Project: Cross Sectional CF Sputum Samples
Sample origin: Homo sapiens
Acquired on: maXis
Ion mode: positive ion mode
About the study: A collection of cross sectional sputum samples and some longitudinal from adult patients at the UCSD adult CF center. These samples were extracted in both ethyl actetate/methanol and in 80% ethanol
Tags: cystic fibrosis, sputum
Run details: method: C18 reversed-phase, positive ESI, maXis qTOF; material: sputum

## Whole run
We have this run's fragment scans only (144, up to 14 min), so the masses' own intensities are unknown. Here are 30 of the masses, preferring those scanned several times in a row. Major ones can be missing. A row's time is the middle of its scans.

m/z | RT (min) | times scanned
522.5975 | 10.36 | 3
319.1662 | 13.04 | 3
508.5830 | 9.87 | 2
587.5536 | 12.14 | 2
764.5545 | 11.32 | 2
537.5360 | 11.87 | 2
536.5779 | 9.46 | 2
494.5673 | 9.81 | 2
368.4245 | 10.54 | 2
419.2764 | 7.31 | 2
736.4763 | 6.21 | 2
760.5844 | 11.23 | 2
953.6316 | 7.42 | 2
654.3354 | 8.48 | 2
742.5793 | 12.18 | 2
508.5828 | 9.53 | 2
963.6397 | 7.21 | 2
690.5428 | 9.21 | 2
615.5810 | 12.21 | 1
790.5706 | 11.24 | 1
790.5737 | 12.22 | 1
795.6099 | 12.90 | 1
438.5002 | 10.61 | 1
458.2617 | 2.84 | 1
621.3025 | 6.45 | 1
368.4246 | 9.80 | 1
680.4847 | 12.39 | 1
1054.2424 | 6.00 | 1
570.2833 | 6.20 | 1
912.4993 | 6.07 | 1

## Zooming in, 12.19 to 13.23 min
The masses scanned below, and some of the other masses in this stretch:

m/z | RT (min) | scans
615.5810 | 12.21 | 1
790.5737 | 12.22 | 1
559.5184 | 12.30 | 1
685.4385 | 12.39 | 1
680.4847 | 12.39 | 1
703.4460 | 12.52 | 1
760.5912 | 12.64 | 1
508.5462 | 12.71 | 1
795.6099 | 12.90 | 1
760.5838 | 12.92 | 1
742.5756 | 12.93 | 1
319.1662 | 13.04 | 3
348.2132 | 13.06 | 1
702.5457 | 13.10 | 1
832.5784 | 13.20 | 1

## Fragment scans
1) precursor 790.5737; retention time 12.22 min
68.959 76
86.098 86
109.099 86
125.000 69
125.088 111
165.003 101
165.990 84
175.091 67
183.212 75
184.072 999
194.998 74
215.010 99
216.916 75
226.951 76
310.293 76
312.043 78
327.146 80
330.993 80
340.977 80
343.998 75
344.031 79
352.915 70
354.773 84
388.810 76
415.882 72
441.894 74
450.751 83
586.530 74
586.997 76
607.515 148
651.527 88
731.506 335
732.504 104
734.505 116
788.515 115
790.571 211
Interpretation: Probably PC O-38:6;O, C46H82NO8P, as [M+H-H2O]+.
Peak assignments:
790.571: precursor
732.504: C43H73O7P+•
586.530: C35H73NO3P+
215.010: C8H8O5P+
183.212: C13H27+
165.990: C3H5NO5P+
125.000: C2H6O4P+

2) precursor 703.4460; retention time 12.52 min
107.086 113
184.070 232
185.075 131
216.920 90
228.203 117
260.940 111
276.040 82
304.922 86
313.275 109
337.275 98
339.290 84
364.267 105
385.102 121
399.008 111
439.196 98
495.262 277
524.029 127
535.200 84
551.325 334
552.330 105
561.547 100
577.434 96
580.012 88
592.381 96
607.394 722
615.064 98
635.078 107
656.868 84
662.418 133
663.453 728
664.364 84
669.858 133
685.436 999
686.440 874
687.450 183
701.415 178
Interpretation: Losses from the precursor: H2O to 685.436. Small ions: 107.086 C8H11+.

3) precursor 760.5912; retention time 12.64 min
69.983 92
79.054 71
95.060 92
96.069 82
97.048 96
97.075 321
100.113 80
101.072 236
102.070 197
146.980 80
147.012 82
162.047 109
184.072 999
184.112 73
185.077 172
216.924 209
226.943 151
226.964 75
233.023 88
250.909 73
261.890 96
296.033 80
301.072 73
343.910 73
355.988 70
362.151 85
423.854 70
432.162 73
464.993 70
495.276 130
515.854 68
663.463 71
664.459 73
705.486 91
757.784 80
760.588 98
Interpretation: Small ions: 101.072 C4H9N2O+, 100.113 C6H14N+, 79.054 C6H7+.

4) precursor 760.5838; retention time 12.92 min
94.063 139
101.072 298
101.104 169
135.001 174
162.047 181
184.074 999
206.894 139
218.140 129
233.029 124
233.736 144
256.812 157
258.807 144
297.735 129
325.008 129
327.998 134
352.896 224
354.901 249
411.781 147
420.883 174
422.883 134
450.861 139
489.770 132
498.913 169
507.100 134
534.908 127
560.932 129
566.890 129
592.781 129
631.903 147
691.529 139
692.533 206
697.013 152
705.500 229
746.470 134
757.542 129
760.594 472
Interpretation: Fragments are those of a phosphatidylcholine. Mass fits PC 34:1, C42H82NO8P, as [M+H]+.
Peak assignments:
691.529: C38H76O8P+
184.074: C5H15NO4P+

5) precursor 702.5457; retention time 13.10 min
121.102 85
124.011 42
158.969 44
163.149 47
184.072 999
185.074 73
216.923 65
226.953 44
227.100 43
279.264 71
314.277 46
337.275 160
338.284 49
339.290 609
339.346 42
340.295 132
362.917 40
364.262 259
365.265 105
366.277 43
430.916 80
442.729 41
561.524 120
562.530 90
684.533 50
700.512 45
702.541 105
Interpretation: Composition C39H77NO7P+; not identified further.
Peak assignments:
702.541: precursor
684.533: C39H75NO6P+
562.530: C33H73NO3P+
561.524: C37H69O3+
339.290: C21H39O3+
337.275: C21H37O3+
184.072: C5H15NO4P+
163.149: C12H19+
158.969: CH4O7P+
121.102: C9H13+

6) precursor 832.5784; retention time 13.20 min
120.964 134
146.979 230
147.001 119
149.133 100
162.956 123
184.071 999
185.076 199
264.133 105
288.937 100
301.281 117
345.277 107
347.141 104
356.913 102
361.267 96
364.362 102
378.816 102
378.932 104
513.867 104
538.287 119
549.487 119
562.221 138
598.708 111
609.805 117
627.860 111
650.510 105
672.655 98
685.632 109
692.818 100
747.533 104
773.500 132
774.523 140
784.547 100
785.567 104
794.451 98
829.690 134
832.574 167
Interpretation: Ion formula probably C48H83NO8P+. A better scan would help confirm this.

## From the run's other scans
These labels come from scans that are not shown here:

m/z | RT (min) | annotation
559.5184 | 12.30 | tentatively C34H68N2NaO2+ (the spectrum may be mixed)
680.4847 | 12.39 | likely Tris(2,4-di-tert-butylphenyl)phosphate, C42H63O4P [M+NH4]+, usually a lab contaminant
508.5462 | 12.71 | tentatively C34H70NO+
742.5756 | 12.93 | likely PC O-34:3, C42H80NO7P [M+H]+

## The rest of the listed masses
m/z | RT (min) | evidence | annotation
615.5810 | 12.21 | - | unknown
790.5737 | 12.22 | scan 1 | likely PC O-38:6;O, C46H82NO8P [M+H-H2O]+
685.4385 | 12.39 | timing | probably [M+Na]+ of the molecule that gives 680.4847 (likely Tris(2,4-di-tert-butylphenyl)phosphate), usually a lab contaminant
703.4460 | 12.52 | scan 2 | unknown
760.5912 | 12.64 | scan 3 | unknown
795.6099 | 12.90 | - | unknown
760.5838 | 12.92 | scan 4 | PC 34:1, C42H82NO8P [M+H]+
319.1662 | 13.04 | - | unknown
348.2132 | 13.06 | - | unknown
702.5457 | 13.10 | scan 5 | C39H77NO7P+
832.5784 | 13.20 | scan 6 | tentatively C48H83NO8P+

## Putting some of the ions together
- At 12.39 min, 2 masses probably come from one molecule, likely Tris(2,4-di-tert-butylphenyl)phosphate (C42H63O4P), usually a lab contaminant: 680.4847 [M+NH4]+ and 685.4385 [M+Na]+.